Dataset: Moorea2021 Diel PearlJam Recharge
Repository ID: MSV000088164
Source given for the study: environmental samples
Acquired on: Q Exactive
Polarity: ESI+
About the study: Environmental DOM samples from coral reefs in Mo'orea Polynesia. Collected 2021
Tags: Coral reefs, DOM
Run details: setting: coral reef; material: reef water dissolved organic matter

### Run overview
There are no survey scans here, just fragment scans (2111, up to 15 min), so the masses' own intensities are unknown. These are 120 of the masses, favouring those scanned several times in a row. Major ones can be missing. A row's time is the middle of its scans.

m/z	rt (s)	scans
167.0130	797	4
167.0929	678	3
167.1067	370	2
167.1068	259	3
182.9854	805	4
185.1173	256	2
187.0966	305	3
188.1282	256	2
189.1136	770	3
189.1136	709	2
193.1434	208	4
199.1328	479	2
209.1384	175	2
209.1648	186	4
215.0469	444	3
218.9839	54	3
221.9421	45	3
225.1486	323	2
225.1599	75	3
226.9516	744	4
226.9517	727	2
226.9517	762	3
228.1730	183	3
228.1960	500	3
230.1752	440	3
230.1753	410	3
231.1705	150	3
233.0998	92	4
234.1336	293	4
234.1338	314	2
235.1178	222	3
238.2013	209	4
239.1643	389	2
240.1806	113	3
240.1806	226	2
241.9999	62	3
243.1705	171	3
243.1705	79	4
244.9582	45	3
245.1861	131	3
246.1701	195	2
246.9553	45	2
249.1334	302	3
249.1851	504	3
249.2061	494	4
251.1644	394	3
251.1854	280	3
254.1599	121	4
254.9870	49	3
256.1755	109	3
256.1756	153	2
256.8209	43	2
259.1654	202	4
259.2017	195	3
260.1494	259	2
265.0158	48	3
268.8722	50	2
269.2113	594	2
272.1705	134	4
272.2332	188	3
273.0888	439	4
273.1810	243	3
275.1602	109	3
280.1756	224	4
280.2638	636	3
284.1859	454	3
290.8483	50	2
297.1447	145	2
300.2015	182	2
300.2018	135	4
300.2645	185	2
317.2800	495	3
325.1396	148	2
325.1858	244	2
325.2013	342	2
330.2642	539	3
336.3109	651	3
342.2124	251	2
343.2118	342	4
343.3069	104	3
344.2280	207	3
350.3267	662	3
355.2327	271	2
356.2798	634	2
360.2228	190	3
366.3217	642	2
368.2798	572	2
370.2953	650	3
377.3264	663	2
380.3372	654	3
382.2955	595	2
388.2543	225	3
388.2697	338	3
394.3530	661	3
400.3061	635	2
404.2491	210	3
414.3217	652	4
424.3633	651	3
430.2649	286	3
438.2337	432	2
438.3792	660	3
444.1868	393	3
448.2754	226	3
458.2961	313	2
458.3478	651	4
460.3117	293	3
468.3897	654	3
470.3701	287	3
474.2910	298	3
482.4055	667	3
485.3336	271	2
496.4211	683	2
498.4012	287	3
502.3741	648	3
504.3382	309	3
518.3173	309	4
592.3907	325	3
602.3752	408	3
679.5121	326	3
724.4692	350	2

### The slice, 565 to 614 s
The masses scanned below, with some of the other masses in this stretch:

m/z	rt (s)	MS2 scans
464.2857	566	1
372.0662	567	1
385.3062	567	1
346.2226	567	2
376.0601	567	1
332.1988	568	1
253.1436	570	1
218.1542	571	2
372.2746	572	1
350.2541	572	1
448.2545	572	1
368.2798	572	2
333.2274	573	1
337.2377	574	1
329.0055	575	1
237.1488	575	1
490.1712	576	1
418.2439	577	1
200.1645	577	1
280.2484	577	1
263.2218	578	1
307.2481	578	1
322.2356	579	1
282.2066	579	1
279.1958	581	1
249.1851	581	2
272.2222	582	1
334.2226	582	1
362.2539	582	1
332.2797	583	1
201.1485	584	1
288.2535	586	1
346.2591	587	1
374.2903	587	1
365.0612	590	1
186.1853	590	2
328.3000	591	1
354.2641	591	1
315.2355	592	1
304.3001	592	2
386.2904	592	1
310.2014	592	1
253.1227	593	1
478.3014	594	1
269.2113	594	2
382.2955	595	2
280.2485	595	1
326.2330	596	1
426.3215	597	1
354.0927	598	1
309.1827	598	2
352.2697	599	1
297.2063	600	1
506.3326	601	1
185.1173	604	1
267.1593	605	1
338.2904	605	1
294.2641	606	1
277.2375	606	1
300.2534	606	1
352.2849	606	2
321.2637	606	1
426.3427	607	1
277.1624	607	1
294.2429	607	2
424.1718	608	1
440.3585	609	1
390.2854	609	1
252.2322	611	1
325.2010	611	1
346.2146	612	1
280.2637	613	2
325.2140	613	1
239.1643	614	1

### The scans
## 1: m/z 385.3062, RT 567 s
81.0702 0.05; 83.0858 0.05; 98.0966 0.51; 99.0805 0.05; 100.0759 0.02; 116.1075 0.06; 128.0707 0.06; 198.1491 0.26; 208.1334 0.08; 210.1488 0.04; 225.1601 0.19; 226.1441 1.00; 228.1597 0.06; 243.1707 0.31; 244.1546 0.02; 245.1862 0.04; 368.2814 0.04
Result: Ion formula probably C21H41N2O4+. (p = 0.79).
Peak assignments:
  81.0702 = C6H9+
  83.0858 = C6H11+
  98.0966 = C6H12N+
  99.0805 = C6H11O+
  116.1075 = C6H14NO+
  128.0707 = C6H10NO2+
  198.1491 = C11H20NO2+ loss of C10H21NO2
  208.1334 = C12H18NO2+
  210.1488 = C12H20NO2+ loss of C9H21NO2
  225.1601 = C12H21N2O2+ loss of C9H20O2
  226.1441 = C12H20NO3+ loss of C9H21NO
  228.1597 = C12H22NO3+ loss of C9H19NO
  243.1707 = C12H23N2O3+ loss of C9H18O
  245.1862 = C12H25N2O3+ loss of C9H16O

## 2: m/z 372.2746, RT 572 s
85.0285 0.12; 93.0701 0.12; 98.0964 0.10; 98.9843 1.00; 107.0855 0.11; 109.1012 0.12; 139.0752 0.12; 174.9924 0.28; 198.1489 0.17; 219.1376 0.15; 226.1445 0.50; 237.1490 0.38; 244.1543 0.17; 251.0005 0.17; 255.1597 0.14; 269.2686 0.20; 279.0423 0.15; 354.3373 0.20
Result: Ion formula probably C20H38NO5+.

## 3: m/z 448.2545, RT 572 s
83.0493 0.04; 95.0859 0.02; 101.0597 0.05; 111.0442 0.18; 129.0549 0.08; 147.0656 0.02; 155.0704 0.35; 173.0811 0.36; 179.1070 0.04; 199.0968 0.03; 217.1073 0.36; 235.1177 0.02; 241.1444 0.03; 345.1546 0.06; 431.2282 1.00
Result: C21H38NO9+; most likely C21H34O9 as [M+NH4]+. No structure assigned. (p = 0.96).
Peak assignments:
  83.0493 = C5H7O+
  101.0597 = C5H9O2+
  111.0442 = C6H7O2+
  129.0549 = C6H9O3+
  155.0704 = C8H11O3+
  173.0811 = C8H13O4+
  179.1070 = C11H15O2+
  217.1073 = C10H17O5+
  345.1546 = C16H25O8+ loss of C5H13NO
  431.2282 = C21H35O9+ loss of NH3

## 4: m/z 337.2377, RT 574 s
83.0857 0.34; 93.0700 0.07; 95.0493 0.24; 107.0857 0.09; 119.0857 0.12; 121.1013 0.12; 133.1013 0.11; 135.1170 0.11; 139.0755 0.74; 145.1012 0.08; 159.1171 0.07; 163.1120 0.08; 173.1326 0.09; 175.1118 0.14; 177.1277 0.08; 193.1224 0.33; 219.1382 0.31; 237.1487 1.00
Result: Composition C20H33O4+; not identified further. (p = 1.00).
Peak assignments:
  83.0857 = C6H11+
  93.0700 = C7H9+
  95.0493 = C6H7O+
  107.0857 = C8H11+
  119.0857 = C9H11+
  121.1013 = C9H13+
  133.1013 = C10H13+
  135.1170 = C10H15+
  139.0755 = C8H11O2+ loss of C12H22O2
  145.1012 = C11H13+ loss of C9H20O4
  159.1171 = C12H15+ loss of C8H18O4
  163.1120 = C11H15O+ loss of C9H18O3
  173.1326 = C13H17+ loss of C7H16O4
  175.1118 = C12H15O+ loss of C8H18O3
  177.1277 = C12H17O+ loss of C8H16O3
  193.1224 = C12H17O2+ loss of C8H16O2
  219.1382 = C14H19O2+ loss of C6H14O2
  237.1487 = C14H21O3+ loss of C6H12O

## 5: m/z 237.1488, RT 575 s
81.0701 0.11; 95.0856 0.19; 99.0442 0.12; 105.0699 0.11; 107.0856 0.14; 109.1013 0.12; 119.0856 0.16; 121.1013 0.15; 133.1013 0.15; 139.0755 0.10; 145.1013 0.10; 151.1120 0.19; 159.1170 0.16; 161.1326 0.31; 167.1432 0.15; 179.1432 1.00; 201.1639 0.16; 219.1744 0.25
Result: Composition C14H21O3+; not identified further. (p = 1.00).
Peak assignments:
  81.0701 = C6H9+ loss of C8H12O3
  95.0856 = C7H11+ loss of C7H10O3
  99.0442 = C5H7O2+ loss of C9H14O
  105.0699 = C8H9+ loss of C6H12O3
  107.0856 = C8H11+ loss of C6H10O3
  109.1013 = C8H13+ loss of C6H8O3
  119.0856 = C9H11+ loss of C5H10O3
  121.1013 = C9H13+ loss of C5H8O3
  133.1013 = C10H13+ loss of C4H8O3
  139.0755 = C8H11O2+ loss of C6H10O
  145.1013 = C11H13+ loss of C3H8O3
  151.1120 = C10H15O+ loss of C4H6O2
  159.1170 = C12H15+ loss of C2H6O3
  161.1326 = C12H17+ loss of C2H4O3
  167.1432 = C11H19O+ loss of C3H2O2
  179.1432 = C12H19O+ loss of C2H2O2

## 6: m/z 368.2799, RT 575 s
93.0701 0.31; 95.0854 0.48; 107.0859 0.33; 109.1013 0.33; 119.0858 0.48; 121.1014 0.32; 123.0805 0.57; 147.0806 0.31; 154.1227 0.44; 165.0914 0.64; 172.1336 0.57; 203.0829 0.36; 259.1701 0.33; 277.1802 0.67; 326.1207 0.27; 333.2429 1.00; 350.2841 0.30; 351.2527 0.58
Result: Composition C21H38NO4+; not identified further. (p = 1.00).
Peak assignments:
  93.0701 = C7H9+
  95.0854 = C7H11+
  107.0859 = C8H11+
  109.1013 = C8H13+
  119.0858 = C9H11+
  121.1014 = C9H13+
  123.0805 = C8H11O+
  147.0806 = C10H11O+
  154.1227 = C9H16NO+
  165.0914 = C10H13O2+
  172.1336 = C9H18NO2+ loss of C12H20O2
  333.2429 = C21H33O3+ loss of H2O + NH3
  351.2527 = C21H35O4+ loss of NH3

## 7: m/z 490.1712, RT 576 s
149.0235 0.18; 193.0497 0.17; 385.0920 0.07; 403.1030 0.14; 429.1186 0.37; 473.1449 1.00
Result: C24H28NO10+; most likely C24H24O10 as [M+NH4]+. No structure assigned. (p = 0.98). Class: Carboxylic acids and derivatives.
Possible structures for C24H24O10 [M+NH4]+ (probability):
  22% O=C1OCCOCCOC(=O)c2ccc(cc2)C(=O)OCCOCCOC(=O)c2ccc1cc2
  13% O=C1OCCOCCOC(=O)c2cccc(c2)C(=O)OCCOCCOC(=O)c2cccc1c2
  5% O=C1OCCOCCOC(=O)c2ccccc2C(=O)OCCOCCOC(=O)c2ccccc21
  60% something else
Peak assignments:
  149.0235 = C8H5O3+
  193.0497 = C10H9O4+
  385.0920 = C20H17O8+ loss of C4H11NO2
  403.1030 = C20H19O9+ loss of C4H9NO
  429.1186 = C22H21O9+ loss of C2H7NO
  473.1449 = C24H25O10+ loss of NH3

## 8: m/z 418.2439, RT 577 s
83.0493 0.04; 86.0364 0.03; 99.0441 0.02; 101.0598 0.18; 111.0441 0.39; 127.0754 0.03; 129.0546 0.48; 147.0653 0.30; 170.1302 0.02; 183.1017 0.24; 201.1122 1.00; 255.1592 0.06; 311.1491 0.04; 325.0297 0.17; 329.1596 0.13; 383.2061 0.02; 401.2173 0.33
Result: Composition C20H36NO8+; not identified further. (p = 1.00).
Peak assignments:
  83.0493 = C5H7O+
  101.0598 = C5H9O2+
  111.0441 = C6H7O2+
  129.0546 = C6H9O3+
  147.0653 = C6H11O4+
  183.1017 = C10H15O3+
  201.1122 = C10H17O4+
  255.1592 = C14H23O4+ loss of C6H13NO4
  329.1596 = C16H25O7+ loss of C4H11NO
  401.2173 = C20H33O8+ loss of NH3

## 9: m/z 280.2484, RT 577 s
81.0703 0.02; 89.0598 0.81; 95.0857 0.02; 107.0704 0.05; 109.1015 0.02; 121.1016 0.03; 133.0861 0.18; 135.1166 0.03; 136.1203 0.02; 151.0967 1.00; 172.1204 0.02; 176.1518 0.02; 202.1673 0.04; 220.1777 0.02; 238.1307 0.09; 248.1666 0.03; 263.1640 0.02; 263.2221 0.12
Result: [M+NH4]+ of C14H30O4; a weak lead is 2-[2-(2-octoxyethoxy)ethoxy]ethanol, CCCCCCCCOCCOCCOCCO or something close to it. (p = 0.52). Class: Organooxygen compounds.
Possible structures for C14H30O4 [M+NH4]+ (probability):
  43% 2-[2-(2-octoxyethoxy)ethoxy]ethanol, CCCCCCCCOCCOCCOCCO
  57% something else
Peak assignments:
  107.0704 = C4H11O3+ loss of C10H23NO
  151.0967 = C6H15O4+ loss of C8H19N
  263.2221 = C14H31O4+ loss of NH3

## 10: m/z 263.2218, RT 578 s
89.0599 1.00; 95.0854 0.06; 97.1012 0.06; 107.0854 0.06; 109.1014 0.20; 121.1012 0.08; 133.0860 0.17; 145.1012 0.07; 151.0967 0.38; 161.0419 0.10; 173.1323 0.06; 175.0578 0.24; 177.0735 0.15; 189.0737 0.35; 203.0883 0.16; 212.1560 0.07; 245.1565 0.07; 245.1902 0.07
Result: Appears at about the same time as scan 9, and together they fit one molecule, C14H30O4, as [M+NH4]+ there and [M+H]+ here. [M+H]+ of C14H30O4; a weak lead is 2-[2-(2-octoxyethoxy)ethoxy]ethanol, CCCCCCCCOCCOCCOCCO or something close to it. (p = 0.50). Class: Organooxygen compounds.
Possible structures for C14H30O4 [M+H]+ (probability):
  14% 2-[2-(2-octoxyethoxy)ethoxy]ethanol, CCCCCCCCOCCOCCOCCO
  86% something else
Peak assignments:
  95.0854 = C7H11+
  97.1012 = C7H13+
  107.0854 = C8H11+
  109.1014 = C8H13+
  121.1012 = C9H13+
  151.0967 = C6H15O4+ loss of C8H16

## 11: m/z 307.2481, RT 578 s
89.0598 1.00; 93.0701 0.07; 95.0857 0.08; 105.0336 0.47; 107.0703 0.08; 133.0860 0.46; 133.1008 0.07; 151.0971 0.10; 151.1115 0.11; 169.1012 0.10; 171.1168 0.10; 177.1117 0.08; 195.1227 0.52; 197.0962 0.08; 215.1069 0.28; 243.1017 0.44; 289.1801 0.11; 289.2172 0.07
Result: C16H35O5+; most likely C16H34O5 as [M+H]+. No structure assigned. (p = 0.99). Class: Organooxygen compounds.
Possible structures for C16H34O5 [M+H]+ (probability):
  21% CCCCCCCCOCCOCCOCCOCCO
  79% something else
Peak assignments:
  89.0598 = C4H9O2+
  93.0701 = C7H9+
  95.0857 = C7H11+
  107.0703 = C4H11O3+
  133.0860 = C6H13O3+ loss of C10H22O2
  133.1008 = C10H13+
  151.0971 = C6H15O4+ loss of C10H20O
  151.1115 = C10H15O+
  177.1117 = C8H17O4+ loss of C8H18O
  195.1227 = C8H19O5+ loss of C8H16

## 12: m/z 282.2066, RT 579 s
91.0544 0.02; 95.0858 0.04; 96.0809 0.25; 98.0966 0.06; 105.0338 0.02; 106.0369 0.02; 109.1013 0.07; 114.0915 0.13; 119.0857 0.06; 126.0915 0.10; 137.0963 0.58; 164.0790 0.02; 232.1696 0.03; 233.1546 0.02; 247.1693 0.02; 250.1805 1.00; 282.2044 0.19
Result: Composition C16H28NO3+; not identified further. (p = 0.99).
Peak assignments:
  96.0809 = C6H10N+ loss of C10H18O3
  98.0966 = C6H12N+ loss of C10H16O3
  109.1013 = C8H13+ loss of C8H15NO3
  114.0915 = C6H12NO+ loss of C10H16O2
  119.0857 = C9H11+ loss of C7H17NO3
  126.0915 = C7H12NO+ loss of C9H16O2
  137.0963 = C9H13O+ loss of C7H15NO2
  250.1805 = C15H24NO2+ loss of CH4O
  282.2044 = C16H28NO3+ (precursor)

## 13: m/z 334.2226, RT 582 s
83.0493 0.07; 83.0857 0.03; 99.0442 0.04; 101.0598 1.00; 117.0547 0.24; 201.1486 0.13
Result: Composition C16H32NO6+; not identified further. (p = 0.95).
Peak assignments:
  83.0493 = C5H7O+
  99.0442 = C5H7O2+
  101.0598 = C5H9O2+
  117.0547 = C5H9O3+
  201.1486 = C11H21O3+ loss of C5H11NO3

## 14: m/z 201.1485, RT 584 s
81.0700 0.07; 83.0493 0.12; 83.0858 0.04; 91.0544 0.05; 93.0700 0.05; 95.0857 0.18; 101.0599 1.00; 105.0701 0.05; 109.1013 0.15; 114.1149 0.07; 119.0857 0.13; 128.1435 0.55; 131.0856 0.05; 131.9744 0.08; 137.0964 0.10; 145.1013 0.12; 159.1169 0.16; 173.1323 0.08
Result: C11H21O3+; most likely C11H20O3 as [M+H]+. No structure assigned. (p = 0.95).
Peak assignments:
  81.0700 = C6H9+ loss of C5H12O3
  83.0493 = C5H7O+ loss of C6H14O2
  83.0858 = C6H11+ loss of C5H10O3
  91.0544 = C7H7+
  93.0700 = C7H9+
  95.0857 = C7H11+ loss of C4H10O3
  101.0599 = C5H9O2+ loss of C6H12O
  105.0701 = C8H9+
  109.1013 = C8H13+ loss of C3H8O3
  119.0857 = C9H11+
  131.0856 = C10H11+
  137.0964 = C9H13O+

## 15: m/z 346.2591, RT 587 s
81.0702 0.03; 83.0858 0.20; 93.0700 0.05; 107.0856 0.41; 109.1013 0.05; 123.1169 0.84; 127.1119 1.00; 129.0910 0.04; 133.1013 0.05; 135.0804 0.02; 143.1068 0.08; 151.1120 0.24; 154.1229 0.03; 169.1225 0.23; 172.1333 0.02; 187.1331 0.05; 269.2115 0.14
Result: Composition C18H36NO5+; not identified further. (p = 1.00).
Peak assignments:
  83.0858 = C6H11+
  93.0700 = C7H9+
  107.0856 = C8H11+
  109.1013 = C8H13+
  123.1169 = C9H15+
  127.1119 = C8H15O+
  129.0910 = C7H13O2+
  133.1013 = C10H13+
  143.1068 = C8H15O2+
  151.1120 = C10H15O+
  169.1225 = C10H17O2+ loss of C8H19NO3
  187.1331 = C10H19O3+ loss of C8H17NO2
  269.2115 = C16H29O3+ loss of C2H7NO2

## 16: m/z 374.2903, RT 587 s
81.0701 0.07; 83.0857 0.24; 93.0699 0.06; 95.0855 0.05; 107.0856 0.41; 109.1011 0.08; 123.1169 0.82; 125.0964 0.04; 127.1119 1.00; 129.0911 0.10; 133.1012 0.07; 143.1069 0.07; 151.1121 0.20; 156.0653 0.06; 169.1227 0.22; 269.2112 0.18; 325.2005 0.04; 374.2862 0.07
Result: Composition C20H40NO5+; not identified further. (p = 0.98).
Peak assignments:
  81.0701 = C6H9+
  83.0857 = C6H11+
  93.0699 = C7H9+
  95.0855 = C7H11+
  107.0856 = C8H11+
  109.1011 = C8H13+
  123.1169 = C9H15+
  125.0964 = C8H13O+
  127.1119 = C8H15O+
  129.0911 = C7H13O2+
  133.1012 = C10H13+
  143.1069 = C8H15O2+
  151.1121 = C10H15O+
  156.0653 = C7H10NO3+
  169.1227 = C10H17O2+
  269.2112 = C16H29O3+ loss of C4H11NO2
  374.2862 = C20H40NO5+ (precursor)

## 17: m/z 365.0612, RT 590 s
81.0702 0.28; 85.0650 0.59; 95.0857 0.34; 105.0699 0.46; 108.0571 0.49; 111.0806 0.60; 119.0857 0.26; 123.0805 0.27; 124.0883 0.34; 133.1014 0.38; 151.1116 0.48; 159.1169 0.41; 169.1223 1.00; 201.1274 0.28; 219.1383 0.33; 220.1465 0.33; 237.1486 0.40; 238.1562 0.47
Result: Candidate ion formulas, none certain: C15H18BrN4O2+ 0.34. By mass alone: 159.1169 C12H15+, 151.1116 C10H15O+, 133.1014 C10H13+, 123.0805 C8H11O+, 119.0857 C9H11+, 111.0806 C7H11O+, 105.0699 C8H9+, 95.0857 C7H11+, 85.0650 C5H9O+, 81.0702 C6H9+.

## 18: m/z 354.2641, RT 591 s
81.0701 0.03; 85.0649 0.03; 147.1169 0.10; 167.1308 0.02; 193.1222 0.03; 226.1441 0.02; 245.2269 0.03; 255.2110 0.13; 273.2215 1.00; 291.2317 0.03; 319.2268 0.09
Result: Composition C20H36NO4+; not identified further. (p = 1.00). Class: Prenol lipids.
Peak assignments:
  147.1169 = C11H15+
  255.2110 = C19H27+
  273.2215 = C19H29O+
  319.2268 = C20H31O3+ loss of H2O + NH3

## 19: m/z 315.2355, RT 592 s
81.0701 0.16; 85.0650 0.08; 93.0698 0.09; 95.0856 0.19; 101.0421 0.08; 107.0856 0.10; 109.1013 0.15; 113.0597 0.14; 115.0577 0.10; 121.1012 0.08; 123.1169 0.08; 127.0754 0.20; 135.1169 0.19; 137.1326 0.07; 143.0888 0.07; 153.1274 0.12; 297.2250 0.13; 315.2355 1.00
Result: Precursor ion composition C18H35O2S+; no structure assigned.
Peak assignments:
  81.0701 = C6H9+
  85.0650 = C5H9O+
  93.0698 = C7H9+
  95.0856 = C7H11+
  101.0421 = C5H9S+
  107.0856 = C8H11+
  109.1013 = C8H13+
  113.0597 = C6H9O2+
  115.0577 = C6H11S+
  121.1012 = C9H13+
  123.1169 = C9H15+ loss of C9H20O2S
  127.0754 = C7H11O2+ loss of C11H24S
  135.1169 = C10H15+
  137.1326 = C10H17+ loss of C8H18O2S
  143.0888 = C8H15S+ loss of C10H20O2
  153.1274 = C10H17O+ loss of C8H18OS
  297.2250 = C18H33OS+ loss of H2O
  315.2355 = C18H35O2S+ (precursor)

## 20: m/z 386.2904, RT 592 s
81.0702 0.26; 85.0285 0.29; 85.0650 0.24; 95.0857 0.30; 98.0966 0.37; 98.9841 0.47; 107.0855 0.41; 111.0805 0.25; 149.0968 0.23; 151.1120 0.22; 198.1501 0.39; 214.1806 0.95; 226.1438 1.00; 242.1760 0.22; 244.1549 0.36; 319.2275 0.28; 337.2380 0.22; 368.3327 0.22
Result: Ion formula probably C21H40NO5+. (p = 0.84).
Peak assignments:
  81.0702 = C6H9+
  85.0285 = C4H5O2+
  85.0650 = C5H9O+
  95.0857 = C7H11+
  107.0855 = C8H11+
  111.0805 = C7H11O+
  149.0968 = C10H13O+
  151.1120 = C10H15O+
  214.1806 = C12H24NO2+ loss of C9H16O3
  226.1438 = C12H20NO3+ loss of C9H20O2
  242.1760 = C13H24NO3+ loss of C8H16O2
  244.1549 = C12H22NO4+ loss of C9H18O
  319.2275 = C20H31O3+
  337.2380 = C20H33O4+

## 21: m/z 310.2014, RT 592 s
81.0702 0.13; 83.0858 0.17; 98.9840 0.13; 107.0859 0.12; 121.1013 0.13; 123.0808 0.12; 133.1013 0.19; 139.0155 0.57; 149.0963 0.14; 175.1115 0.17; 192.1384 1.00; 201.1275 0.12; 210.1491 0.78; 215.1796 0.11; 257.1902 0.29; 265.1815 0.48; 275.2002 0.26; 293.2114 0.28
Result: Composition C17H28NO4+; not identified further. (p = 0.99).
Peak assignments:
  81.0702 = C6H9+
  83.0858 = C6H11+
  107.0859 = C8H11+
  121.1013 = C9H13+ loss of C8H15NO4
  123.0808 = C8H11O+ loss of C9H17NO3
  133.1013 = C10H13+ loss of C7H15NO4
  149.0963 = C10H13O+ loss of C7H15NO3
  175.1115 = C12H15O+ loss of C5H13NO3
  192.1384 = C12H18NO+ loss of C5H10O3
  201.1275 = C14H17O+
  210.1491 = C12H20NO2+ loss of C5H8O2
  215.1796 = C16H23+ loss of CH5NO4

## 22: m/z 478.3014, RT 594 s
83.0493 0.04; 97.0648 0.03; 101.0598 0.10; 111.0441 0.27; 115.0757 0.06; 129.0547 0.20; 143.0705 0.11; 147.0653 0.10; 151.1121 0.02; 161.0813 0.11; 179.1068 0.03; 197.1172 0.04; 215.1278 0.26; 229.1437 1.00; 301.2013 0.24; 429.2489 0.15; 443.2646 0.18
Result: C23H44NO9+; most likely C23H40O9 as [M+NH4]+. No structure assigned. (p = 0.99).
Peak assignments:
  83.0493 = C5H7O+
  101.0598 = C5H9O2+
  111.0441 = C6H7O2+
  115.0757 = C6H11O2+
  129.0547 = C6H9O3+
  143.0705 = C7H11O3+
  147.0653 = C6H11O4+
  161.0813 = C7H13O4+
  215.1278 = C11H19O4+
  229.1437 = C12H21O4+
  301.2013 = C16H29O5+ loss of C7H15NO4
  429.2489 = C22H37O8+
  443.2646 = C23H39O8+ loss of H2O + NH3

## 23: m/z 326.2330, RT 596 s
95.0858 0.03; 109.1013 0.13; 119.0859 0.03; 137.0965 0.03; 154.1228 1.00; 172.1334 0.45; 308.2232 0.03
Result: Composition C18H32NO4+; not identified further. (p = 1.00).
Peak assignments:
  109.1013 = C8H13+
  154.1228 = C9H16NO+ loss of C9H16O3
  172.1334 = C9H18NO2+ loss of C9H14O2

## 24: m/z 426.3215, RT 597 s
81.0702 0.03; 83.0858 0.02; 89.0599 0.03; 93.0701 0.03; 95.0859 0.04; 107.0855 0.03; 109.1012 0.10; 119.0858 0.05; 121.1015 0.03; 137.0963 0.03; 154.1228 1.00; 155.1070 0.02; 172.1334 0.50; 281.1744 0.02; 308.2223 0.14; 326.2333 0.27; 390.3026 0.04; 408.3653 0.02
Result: Composition C24H44NO5+; not identified further. (p = 0.92).
Peak assignments:
  109.1012 = C8H13+
  119.0858 = C9H11+
  154.1228 = C9H16NO+
  172.1334 = C9H18NO2+
  308.2223 = C18H30NO3+ loss of C6H14O2
  326.2333 = C18H32NO4+ loss of C6H12O

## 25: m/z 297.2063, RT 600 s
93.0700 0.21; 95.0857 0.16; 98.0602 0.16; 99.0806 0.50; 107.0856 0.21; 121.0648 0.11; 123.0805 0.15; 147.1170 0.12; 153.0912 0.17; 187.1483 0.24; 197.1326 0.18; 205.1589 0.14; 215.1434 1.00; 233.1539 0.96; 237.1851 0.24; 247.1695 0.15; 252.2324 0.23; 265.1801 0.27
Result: Composition C17H29O4+; not identified further. (p = 0.99).
Peak assignments:
  93.0700 = C7H9+
  95.0857 = C7H11+
  99.0806 = C6H11O+ loss of C11H18O3
  107.0856 = C8H11+ loss of C9H18O4
  121.0648 = C8H9O+ loss of C9H20O3
  123.0805 = C8H11O+ loss of C9H18O3
  147.1170 = C11H15+ loss of C6H14O4
  153.0912 = C9H13O2+ loss of C8H16O2
  187.1483 = C14H19+
  197.1326 = C15H17+
  205.1589 = C14H21O+ loss of C3H8O3
  215.1434 = C15H19O+
  233.1539 = C15H21O2+
  237.1851 = C15H25O2+ loss of C2H4O2
  247.1695 = C16H23O2+
  265.1801 = C16H25O3+ loss of CH4O

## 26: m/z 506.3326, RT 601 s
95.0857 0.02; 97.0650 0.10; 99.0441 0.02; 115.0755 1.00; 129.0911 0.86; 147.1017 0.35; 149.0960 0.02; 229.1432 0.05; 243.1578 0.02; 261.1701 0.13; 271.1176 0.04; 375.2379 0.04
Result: Ion formula probably C25H48NO9+. (p = 0.68).
Peak assignments:
  97.0650 = C6H9O+
  115.0755 = C6H11O2+
  129.0911 = C7H13O2+
  147.1017 = C7H15O3+
  229.1432 = C12H21O4+
  261.1701 = C13H25O5+

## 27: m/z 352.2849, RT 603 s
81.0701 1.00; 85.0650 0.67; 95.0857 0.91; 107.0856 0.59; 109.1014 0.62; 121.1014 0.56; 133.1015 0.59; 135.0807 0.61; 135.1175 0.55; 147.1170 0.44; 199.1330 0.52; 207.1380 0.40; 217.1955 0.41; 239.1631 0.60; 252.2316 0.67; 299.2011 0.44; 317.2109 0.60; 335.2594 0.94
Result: Composition C21H38NO3+; not identified further. (p = 1.00).
Peak assignments:
  81.0701 = C6H9+
  85.0650 = C5H9O+
  95.0857 = C7H11+
  107.0856 = C8H11+
  109.1014 = C8H13+
  121.1014 = C9H13+
  133.1015 = C10H13+
  135.0807 = C9H11O+
  135.1175 = C10H15+
  147.1170 = C11H15+
  199.1330 = C11H19O3+ loss of C10H19N
  207.1380 = C13H19O2+ loss of C8H19NO
  217.1955 = C16H25+ loss of C5H13NO3
  252.2316 = C16H30NO+ loss of C5H8O2
  335.2594 = C21H35O3+ loss of NH3

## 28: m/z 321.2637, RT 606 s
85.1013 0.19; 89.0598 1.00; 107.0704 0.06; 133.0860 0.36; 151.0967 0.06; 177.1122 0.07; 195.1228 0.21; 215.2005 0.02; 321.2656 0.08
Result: Composition C17H37O5+; not identified further. (p = 1.00). Class: Organooxygen compounds.
Peak assignments:
  85.1013 = C6H13+
  107.0704 = C4H11O3+
  151.0967 = C6H15O4+ loss of C11H22O
  195.1228 = C8H19O5+ loss of C9H18
  321.2656 = C17H37O5+ (precursor)

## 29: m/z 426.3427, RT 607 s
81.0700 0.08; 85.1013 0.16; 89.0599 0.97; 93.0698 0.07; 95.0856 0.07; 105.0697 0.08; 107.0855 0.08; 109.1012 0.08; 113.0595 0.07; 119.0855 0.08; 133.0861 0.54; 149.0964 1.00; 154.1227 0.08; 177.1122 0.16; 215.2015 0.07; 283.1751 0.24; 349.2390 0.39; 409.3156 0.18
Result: C21H48NO7+; most likely C21H44O7 as [M+NH4]+. No structure assigned. (p = 0.94). Class: Organooxygen compounds.
Possible structures for C21H44O7 [M+NH4]+ (probability):
  18% CCCCCCCCCOCCOCCOCCOCCOCCOCCO
  82% something else
Peak assignments:
  81.0700 = C6H9+
  85.1013 = C6H13+
  89.0599 = C4H9O2+
  93.0698 = C7H9+
  95.0856 = C7H11+
  105.0697 = C8H9+
  107.0855 = C8H11+
  109.1012 = C8H13+
  113.0595 = C6H9O2+
  119.0855 = C9H11+
  133.0861 = C6H13O3+
  149.0964 = C10H13O+
  154.1227 = C9H16NO+
  177.1122 = C8H17O4+
  215.2015 = C13H27O2+
  283.1751 = C12H27O7+ loss of C9H21N
  409.3156 = C21H45O7+ loss of NH3

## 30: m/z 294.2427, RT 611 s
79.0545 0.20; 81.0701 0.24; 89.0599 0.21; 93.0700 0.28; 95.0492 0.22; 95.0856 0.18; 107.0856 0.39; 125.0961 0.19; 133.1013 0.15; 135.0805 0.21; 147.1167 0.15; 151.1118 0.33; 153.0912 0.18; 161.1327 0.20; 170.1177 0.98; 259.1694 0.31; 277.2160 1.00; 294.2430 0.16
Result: Composition C18H32NO2+; not identified further. (p = 0.93).
Peak assignments:
  79.0545 = C6H7+
  81.0701 = C6H9+
  93.0700 = C7H9+
  95.0492 = C6H7O+ loss of C12H25NO
  95.0856 = C7H11+ loss of C11H21NO2
  107.0856 = C8H11+ loss of C10H21NO2
  125.0961 = C8H13O+ loss of C10H19NO
  133.1013 = C10H13+ loss of C8H19NO2
  135.0805 = C9H11O+ loss of C9H21NO
  147.1167 = C11H15+ loss of C7H17NO2
  151.1118 = C10H15O+ loss of C8H17NO
  153.0912 = C9H13O2+ loss of C9H19N
  161.1327 = C12H17+ loss of C6H15NO2
  170.1177 = C9H16NO2+ loss of C9H16
  277.2160 = C18H29O2+ loss of NH3
  294.2430 = C18H32NO2+ (precursor)

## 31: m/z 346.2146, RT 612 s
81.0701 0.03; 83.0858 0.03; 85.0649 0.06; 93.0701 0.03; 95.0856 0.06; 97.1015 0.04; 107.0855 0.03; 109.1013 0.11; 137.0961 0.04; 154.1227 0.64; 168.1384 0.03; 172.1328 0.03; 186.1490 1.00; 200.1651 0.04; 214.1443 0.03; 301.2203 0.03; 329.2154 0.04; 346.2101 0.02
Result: Candidate ion formulas, none certain: C17H33NO4P+ 0.11. By mass alone: 154.1227 C9H16NO+, 109.1013 C8H13+, 95.0856 C7H11+, 85.0649 C5H9O+.

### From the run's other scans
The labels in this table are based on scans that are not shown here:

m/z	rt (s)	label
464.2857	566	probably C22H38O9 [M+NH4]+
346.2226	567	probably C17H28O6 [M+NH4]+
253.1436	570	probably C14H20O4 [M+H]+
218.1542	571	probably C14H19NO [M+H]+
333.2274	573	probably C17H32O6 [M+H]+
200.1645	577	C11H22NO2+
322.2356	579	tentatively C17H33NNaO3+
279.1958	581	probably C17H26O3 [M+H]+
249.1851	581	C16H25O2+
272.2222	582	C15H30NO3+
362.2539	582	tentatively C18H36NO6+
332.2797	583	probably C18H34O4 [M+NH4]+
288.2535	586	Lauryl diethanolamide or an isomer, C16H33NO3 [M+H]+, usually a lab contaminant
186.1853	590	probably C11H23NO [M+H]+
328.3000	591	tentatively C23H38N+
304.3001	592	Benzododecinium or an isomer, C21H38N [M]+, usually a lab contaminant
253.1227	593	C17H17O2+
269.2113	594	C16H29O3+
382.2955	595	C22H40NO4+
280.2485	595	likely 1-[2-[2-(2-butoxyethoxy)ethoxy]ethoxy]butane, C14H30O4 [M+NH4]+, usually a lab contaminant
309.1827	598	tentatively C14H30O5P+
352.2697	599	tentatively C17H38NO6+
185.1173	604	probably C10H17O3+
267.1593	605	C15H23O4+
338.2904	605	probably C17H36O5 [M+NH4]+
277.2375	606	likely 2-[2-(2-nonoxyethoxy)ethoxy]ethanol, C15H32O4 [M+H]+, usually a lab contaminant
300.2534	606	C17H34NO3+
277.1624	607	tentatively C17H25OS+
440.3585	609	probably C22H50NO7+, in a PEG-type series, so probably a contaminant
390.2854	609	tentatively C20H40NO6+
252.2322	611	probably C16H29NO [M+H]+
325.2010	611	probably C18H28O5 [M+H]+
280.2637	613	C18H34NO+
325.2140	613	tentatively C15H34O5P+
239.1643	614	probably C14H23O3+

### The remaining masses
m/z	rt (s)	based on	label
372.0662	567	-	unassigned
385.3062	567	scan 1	tentatively C21H41N2O4+
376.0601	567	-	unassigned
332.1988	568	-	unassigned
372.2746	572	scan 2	tentatively C20H38NO5+
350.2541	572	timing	probably [M+NH4]+ of the molecule that gives 333.2274 (C17H32O6)
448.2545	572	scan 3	probably C21H34O9 [M+NH4]+
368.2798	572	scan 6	C21H38NO4+
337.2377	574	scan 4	C20H33O4+
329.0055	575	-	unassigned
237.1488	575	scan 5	C14H21O3+
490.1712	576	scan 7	probably C24H24O10 [M+NH4]+
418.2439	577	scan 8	C20H36NO8+
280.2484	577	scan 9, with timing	probably [M+NH4]+ of the molecule that gives 263.2218 (tentatively 2-[2-(2-octoxyethoxy)ethoxy]ethanol or an isomer), usually a lab contaminant
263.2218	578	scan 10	tentatively 2-[2-(2-octoxyethoxy)ethoxy]ethanol or an isomer, C14H30O4 [M+H]+, usually a lab contaminant
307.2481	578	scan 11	probably C16H34O5 [M+H]+
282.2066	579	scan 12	C16H28NO3+
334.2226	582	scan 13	C16H32NO6+
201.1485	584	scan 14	probably C11H20O3 [M+H]+
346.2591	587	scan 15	C18H36NO5+
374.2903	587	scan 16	C20H40NO5+
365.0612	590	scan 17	unassigned
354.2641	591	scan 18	C20H36NO4+
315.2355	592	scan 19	C18H35O2S+
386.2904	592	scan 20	tentatively C21H40NO5+
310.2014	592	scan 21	C17H28NO4+
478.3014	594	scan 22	probably C23H40O9 [M+NH4]+
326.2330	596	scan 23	C18H32NO4+
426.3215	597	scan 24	C24H44NO5+
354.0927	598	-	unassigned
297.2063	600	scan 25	C17H29O4+
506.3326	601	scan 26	tentatively C25H48NO9+
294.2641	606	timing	probably [M+NH4]+ of the molecule that gives 277.2375 (likely 2-[2-(2-nonoxyethoxy)ethoxy]ethanol), usually a lab contaminant
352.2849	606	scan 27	C21H38NO3+
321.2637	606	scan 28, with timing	probably [M+H]+ of the molecule that gives 338.2904 (C17H36O5)
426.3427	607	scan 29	probably C21H44O7 [M+NH4]+
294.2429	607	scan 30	C18H32NO2+
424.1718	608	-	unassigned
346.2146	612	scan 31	unassigned

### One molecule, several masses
- At 573 s, 2 masses probably come from one molecule, C17H32O6: 333.2274 [M+H]+ and 350.2541 [M+NH4]+.
- At 578 s, 2 masses probably come from one molecule, tentatively 2-[2-(2-octoxyethoxy)ethoxy]ethanol or an isomer (C14H30O4), usually a lab contaminant: 263.2218 [M+H]+ and 280.2484 [M+NH4]+.
- At 605 s, 2 masses probably come from one molecule, C17H36O5: 338.2904 [M+NH4]+ and 321.2637 [M+H]+.
- At 606 s, 2 masses probably come from one molecule, likely 2-[2-(2-nonoxyethoxy)ethoxy]ethanol (C15H32O4), usually a lab contaminant: 277.2375 [M+H]+ and 294.2641 [M+NH4]+.